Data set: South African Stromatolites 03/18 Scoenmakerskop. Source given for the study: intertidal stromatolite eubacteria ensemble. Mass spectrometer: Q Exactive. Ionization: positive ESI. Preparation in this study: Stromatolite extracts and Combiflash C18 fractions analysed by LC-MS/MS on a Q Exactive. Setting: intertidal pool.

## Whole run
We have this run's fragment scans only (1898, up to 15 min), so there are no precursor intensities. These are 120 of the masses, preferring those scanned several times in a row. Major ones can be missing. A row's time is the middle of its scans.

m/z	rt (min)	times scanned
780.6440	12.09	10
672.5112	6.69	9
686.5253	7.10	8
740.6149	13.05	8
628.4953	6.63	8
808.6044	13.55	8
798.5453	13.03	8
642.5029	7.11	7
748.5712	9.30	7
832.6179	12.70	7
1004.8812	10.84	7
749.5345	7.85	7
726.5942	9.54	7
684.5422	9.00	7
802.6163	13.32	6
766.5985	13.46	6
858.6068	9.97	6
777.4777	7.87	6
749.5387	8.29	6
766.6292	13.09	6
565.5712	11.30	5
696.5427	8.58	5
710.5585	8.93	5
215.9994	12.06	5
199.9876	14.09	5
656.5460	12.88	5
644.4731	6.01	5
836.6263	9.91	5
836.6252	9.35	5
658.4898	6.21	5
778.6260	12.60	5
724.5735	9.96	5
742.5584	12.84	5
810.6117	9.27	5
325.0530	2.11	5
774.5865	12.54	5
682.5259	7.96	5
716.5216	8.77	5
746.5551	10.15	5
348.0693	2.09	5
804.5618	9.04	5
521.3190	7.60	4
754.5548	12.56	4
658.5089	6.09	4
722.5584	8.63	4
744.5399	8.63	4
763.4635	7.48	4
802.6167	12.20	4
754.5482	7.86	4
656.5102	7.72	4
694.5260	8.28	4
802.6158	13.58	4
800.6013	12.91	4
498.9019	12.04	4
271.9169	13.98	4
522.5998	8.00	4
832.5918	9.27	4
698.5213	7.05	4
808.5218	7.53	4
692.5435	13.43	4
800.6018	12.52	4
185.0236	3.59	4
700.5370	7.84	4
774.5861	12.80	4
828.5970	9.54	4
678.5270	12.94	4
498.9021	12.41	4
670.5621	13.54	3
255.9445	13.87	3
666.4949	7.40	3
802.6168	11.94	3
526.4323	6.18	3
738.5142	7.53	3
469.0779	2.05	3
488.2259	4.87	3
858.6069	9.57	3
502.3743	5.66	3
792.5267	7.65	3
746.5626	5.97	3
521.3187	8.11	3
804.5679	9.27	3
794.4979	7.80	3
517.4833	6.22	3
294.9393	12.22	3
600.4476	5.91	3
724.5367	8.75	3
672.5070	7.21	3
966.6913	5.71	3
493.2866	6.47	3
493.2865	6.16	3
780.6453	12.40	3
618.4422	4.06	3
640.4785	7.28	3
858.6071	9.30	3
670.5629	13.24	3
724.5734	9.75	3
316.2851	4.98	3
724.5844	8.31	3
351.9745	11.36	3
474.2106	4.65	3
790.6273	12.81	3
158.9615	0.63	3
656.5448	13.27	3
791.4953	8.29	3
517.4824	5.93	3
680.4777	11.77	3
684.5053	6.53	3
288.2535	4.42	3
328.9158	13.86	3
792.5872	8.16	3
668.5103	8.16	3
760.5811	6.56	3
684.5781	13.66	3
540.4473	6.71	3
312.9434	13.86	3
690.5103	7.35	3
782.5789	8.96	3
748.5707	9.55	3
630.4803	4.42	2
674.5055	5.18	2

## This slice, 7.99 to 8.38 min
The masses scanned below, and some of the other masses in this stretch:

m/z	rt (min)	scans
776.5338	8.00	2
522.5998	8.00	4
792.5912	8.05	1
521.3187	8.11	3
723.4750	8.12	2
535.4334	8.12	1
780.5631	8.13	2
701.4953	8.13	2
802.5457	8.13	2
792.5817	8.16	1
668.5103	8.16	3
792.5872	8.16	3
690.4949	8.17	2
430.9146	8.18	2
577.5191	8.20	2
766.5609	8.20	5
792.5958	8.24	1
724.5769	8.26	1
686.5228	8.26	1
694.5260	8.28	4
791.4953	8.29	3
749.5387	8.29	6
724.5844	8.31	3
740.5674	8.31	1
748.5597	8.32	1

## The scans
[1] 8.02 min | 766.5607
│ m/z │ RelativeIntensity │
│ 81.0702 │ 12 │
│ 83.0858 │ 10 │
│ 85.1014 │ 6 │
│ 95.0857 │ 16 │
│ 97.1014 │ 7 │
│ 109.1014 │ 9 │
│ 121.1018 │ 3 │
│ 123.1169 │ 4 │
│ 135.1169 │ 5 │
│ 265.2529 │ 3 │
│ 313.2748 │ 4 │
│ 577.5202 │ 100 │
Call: phosphatidylglycerol (or its isomer BMP); PG 34:1; C40H77O10P; [M+NH4]+.
Peak assignments: 81.0702: C6H9+ | 83.0858: C6H11+ | 85.1014: C6H13+ | 95.0857: C7H11+ | 97.1014: C7H13+ | 109.1014: C8H13+ | 135.1169: C10H15+ | 577.5202: C37H69O4+

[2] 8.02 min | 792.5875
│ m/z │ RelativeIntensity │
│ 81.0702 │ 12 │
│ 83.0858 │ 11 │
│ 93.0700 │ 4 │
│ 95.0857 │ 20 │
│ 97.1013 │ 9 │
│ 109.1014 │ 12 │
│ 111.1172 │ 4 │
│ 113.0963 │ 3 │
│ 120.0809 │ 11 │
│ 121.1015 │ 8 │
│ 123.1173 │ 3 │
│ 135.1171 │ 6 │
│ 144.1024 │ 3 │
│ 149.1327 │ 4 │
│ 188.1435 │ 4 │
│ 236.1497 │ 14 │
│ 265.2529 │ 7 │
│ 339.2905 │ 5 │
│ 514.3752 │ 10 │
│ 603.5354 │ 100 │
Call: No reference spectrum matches. Formula: undetermined. Low-mass fragments fit 135.1171 C10H15+, 121.1015 C9H13+, 120.0809 C8H10N+, 109.1014 C8H13+, 97.1013 C7H13+, 95.0857 C7H11+, 83.0858 C6H11+, 81.0702 C6H9+.

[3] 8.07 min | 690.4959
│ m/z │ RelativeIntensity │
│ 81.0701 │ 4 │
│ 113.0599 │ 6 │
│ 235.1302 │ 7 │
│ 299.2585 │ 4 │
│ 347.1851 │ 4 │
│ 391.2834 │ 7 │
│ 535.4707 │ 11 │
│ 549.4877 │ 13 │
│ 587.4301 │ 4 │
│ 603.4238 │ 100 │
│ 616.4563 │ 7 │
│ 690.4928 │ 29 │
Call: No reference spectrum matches. Ranked ion formulas (unconfirmed): C40H68NO8+ 0.64. Top candidate: [M+H]+ of C40H67NO8. If C40H68NO8+: fragments: 616.4563 C37H62NO6+, 603.4238 C36H59O7+, 587.4301 C36H59O6+, 549.4877 C35H65O4+, 535.4707 C34H63O4+, 391.2834 C24H39O4+, 299.2585 C18H35O3+, 113.0599 C6H9O2+.

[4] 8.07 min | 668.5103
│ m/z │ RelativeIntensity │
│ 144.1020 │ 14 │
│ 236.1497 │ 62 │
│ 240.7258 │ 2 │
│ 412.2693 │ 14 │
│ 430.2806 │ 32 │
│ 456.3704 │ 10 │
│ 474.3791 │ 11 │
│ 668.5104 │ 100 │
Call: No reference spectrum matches. Ranked ion formulas (unconfirmed): C38H70NO8+ 0.87. Top candidate: [M+H]+ of C38H69NO8. If C38H70NO8+: assigned ions: 474.3791 C26H52NO6+, 456.3704 C26H50NO5+, 430.2806 C22H40NO7+, 412.2693 C22H38NO6+, 236.1497 C10H22NO5+, 144.1020 C7H14NO2+.

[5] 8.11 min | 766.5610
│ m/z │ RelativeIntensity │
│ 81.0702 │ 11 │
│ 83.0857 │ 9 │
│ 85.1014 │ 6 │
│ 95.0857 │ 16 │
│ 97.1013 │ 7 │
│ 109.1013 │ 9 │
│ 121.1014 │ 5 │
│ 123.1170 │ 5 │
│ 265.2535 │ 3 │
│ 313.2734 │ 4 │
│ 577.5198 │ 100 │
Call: Fragments are those of a phosphatidylglycerol (or its isomer BMP). Mass fits PG 34:1, C40H77O10P, as [M+NH4]+.
Peak assignments: 81.0702: C6H9+ | 83.0857: C6H11+ | 85.1014: C6H13+ | 95.0857: C7H11+ | 97.1013: C7H13+ | 109.1013: C8H13+ | 121.1014: C9H13+ | 123.1170: C9H15+ | 313.2734: C19H37O3+ | 577.5198: C37H69O4+

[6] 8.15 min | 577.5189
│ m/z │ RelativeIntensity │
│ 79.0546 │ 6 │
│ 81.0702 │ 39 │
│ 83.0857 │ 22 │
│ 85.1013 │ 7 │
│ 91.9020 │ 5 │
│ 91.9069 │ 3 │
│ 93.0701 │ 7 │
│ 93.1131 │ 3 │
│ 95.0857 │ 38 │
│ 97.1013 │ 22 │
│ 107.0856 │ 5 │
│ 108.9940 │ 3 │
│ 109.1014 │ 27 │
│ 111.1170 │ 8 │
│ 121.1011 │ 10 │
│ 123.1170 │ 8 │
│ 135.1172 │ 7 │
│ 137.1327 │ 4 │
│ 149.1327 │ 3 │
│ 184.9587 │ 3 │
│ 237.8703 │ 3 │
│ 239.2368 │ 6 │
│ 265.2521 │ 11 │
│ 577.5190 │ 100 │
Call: The ion is C37H69O4+. Confidence 1.00.
Peak assignments: 79.0546: C6H7+ | 81.0702: C6H9+ | 83.0857: C6H11+ | 85.1013: C6H13+ | 93.0701: C7H9+ | 95.0857: C7H11+ | 97.1013: C7H13+ | 107.0856: C8H11+ | 109.1014: C8H13+ | 111.1170: C8H15+ | 121.1011: C9H13+ | 123.1170: C9H15+ | 135.1172: C10H15+ | 137.1327: C10H17+ | 149.1327: C11H17+ | 239.2368: C16H31O+ | 265.2521: C18H33O+ | 577.5190: precursor

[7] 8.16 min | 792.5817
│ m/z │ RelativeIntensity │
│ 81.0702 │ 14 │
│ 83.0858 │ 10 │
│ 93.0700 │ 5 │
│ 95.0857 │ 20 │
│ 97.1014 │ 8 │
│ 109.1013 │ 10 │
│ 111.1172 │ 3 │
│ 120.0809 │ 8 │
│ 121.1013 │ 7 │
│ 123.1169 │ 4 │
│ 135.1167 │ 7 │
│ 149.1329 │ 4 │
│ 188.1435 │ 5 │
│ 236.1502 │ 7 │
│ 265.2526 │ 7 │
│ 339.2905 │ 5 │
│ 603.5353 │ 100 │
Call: Level 3: DGTS 39:9 | C49H77NO7 | [M+H]+. Only the total of carbons and double bonds is known.
Peak assignments: 81.0702: C6H9+ | 83.0858: C6H11+ | 93.0700: C7H9+ | 95.0857: C7H11+ | 97.1014: C7H13+ | 109.1013: C8H13+ | 120.0809: C8H10N+ | 121.1013: C9H13+ | 135.1167: C10H15+ | 188.1435: C13H18N+ | 236.1502: C10H22NO5+ | 265.2526: C18H33O+ | 339.2905: C21H39O3+ | 603.5353: C39H71O4+

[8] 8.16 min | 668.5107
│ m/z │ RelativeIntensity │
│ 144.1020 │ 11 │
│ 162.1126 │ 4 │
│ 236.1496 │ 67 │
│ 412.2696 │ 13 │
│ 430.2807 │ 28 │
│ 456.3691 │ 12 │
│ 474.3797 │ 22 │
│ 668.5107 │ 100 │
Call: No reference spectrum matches. Ranked ion formulas (unconfirmed): C38H70NO8+ 0.89. Top candidate: [M+H]+ of C38H69NO8. If C38H70NO8+: fragment formulas: 474.3797 C26H52NO6+, 456.3691 C26H50NO5+, 430.2807 C22H40NO7+, 412.2696 C22H38NO6+, 236.1496 C10H22NO5+, 162.1126 C7H16NO3+, 144.1020 C7H14NO2+.

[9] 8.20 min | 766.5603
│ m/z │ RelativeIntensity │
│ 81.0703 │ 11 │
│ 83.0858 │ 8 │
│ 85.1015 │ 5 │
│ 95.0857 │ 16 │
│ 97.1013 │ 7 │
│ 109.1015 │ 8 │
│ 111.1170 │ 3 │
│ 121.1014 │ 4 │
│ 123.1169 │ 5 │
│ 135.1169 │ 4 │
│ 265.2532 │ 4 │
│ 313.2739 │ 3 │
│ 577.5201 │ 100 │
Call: phosphatidylglycerol (or its isomer BMP); PG 34:1; C40H77O10P; [M+NH4]+. Only the total of carbons and double bonds is known.
Peak assignments: 81.0703: C6H9+ | 83.0858: C6H11+ | 85.1015: C6H13+ | 95.0857: C7H11+ | 97.1013: C7H13+ | 109.1015: C8H13+ | 121.1014: C9H13+ | 123.1169: C9H15+ | 135.1169: C10H15+ | 265.2532: C18H33O+ | 577.5201: C37H69O4+

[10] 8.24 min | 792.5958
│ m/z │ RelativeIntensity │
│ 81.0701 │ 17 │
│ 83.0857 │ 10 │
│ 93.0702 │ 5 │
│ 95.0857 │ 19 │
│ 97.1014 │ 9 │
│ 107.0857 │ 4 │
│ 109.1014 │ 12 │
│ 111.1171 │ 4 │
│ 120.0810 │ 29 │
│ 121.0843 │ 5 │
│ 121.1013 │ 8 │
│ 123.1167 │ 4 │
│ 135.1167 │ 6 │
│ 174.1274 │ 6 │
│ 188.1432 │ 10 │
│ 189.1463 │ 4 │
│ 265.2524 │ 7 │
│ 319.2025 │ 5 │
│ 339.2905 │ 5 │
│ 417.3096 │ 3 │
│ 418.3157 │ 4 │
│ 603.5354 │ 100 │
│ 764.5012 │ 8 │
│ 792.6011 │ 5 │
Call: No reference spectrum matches. Formula: undetermined. Low-mass fragments fit 174.1274 C12H16N+, 135.1167 C10H15+, 121.1013 C9H13+, 120.0810 C8H10N+, 109.1014 C8H13+, 97.1014 C7H13+, 95.0857 C7H11+, 83.0857 C6H11+, 81.0701 C6H9+. Often a marker: 120.0810 (phenylalanine immonium); isomers are possible.

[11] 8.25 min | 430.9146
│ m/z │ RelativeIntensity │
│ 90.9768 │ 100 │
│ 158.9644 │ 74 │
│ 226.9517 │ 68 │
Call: Reads as salt cluster ion. Confidence 0.84.

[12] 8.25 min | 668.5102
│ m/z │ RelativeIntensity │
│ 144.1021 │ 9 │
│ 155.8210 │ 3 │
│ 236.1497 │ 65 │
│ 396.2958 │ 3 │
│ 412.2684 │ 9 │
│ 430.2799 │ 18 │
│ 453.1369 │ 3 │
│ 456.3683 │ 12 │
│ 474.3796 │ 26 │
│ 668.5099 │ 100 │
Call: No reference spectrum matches. Ranked ion formulas (unconfirmed): C38H70NO8+ 0.85. Top candidate: [M+H]+ of C38H69NO8. If C38H70NO8+: assigned product ions: 474.3796 C26H52NO6+, 456.3683 C26H50NO5+, 430.2799 C22H40NO7+, 412.2684 C22H38NO6+, 396.2958 C19H42NO7+, 236.1497 C10H22NO5+, 144.1021 C7H14NO2+.

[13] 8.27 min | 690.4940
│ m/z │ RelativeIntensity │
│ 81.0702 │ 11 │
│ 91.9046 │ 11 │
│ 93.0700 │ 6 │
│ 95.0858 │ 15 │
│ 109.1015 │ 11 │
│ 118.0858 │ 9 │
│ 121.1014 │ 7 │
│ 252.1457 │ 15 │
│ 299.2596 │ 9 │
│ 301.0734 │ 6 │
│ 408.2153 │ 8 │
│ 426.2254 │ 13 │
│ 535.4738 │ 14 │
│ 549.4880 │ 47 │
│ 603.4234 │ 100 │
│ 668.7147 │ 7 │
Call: Tentative composition C40H68NO8+.

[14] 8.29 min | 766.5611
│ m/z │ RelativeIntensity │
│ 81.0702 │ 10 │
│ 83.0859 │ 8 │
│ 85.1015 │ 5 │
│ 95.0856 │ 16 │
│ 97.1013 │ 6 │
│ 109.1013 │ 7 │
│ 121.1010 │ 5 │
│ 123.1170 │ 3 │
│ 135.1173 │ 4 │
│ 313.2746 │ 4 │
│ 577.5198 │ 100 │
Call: phosphatidylglycerol (or its isomer BMP); PG 34:1; C40H77O10P; [M+NH4]+. Sum composition; the individual chains are not resolved.
Peak assignments: 81.0702: C6H9+ | 83.0859: C6H11+ | 85.1015: C6H13+ | 95.0856: C7H11+ | 97.1013: C7H13+ | 109.1013: C8H13+ | 121.1010: C9H13+ | 577.5198: C37H69O4+

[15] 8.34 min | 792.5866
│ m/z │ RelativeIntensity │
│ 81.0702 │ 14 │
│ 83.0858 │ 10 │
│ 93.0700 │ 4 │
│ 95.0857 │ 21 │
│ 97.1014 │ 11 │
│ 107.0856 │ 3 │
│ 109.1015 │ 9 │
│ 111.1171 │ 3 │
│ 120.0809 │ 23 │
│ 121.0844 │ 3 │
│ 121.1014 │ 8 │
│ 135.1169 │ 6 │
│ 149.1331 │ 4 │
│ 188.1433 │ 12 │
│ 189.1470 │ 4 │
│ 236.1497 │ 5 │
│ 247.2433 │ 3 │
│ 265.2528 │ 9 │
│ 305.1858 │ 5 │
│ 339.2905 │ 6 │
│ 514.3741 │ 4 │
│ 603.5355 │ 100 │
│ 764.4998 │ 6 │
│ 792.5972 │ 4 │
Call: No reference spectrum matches. Formula: undetermined. Low-mass fragments fit 135.1169 C10H15+, 121.1014 C9H13+, 120.0809 C8H10N+, 109.1015 C8H13+, 97.1014 C7H13+, 95.0857 C7H11+, 83.0858 C6H11+, 81.0702 C6H9+. Often a marker: 120.0809 (phenylalanine immonium); isomers are possible.

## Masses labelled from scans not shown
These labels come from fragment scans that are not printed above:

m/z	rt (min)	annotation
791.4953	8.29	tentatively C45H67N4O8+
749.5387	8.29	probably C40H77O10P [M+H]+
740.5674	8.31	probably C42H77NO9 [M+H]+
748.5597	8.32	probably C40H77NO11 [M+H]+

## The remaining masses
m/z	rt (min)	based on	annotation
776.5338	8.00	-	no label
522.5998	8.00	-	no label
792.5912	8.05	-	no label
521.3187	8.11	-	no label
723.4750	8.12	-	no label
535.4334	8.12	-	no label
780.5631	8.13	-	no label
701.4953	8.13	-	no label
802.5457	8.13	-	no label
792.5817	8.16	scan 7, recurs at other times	DGTS 39:9, C49H77NO7 [M+H]+ (perhaps background, or a peak's tail)
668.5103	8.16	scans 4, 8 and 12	no label
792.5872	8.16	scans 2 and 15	no label
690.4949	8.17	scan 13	tentatively C40H68NO8+
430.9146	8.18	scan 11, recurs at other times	probably a salt cluster ion (perhaps background, or a peak's tail)
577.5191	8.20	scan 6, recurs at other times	C37H69O4+ (perhaps background, or a peak's tail)
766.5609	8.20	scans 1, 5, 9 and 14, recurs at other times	PG 34:1 or its isomer BMP, C40H77O10P [M+NH4]+ (perhaps background, or a peak's tail)
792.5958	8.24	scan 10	no label
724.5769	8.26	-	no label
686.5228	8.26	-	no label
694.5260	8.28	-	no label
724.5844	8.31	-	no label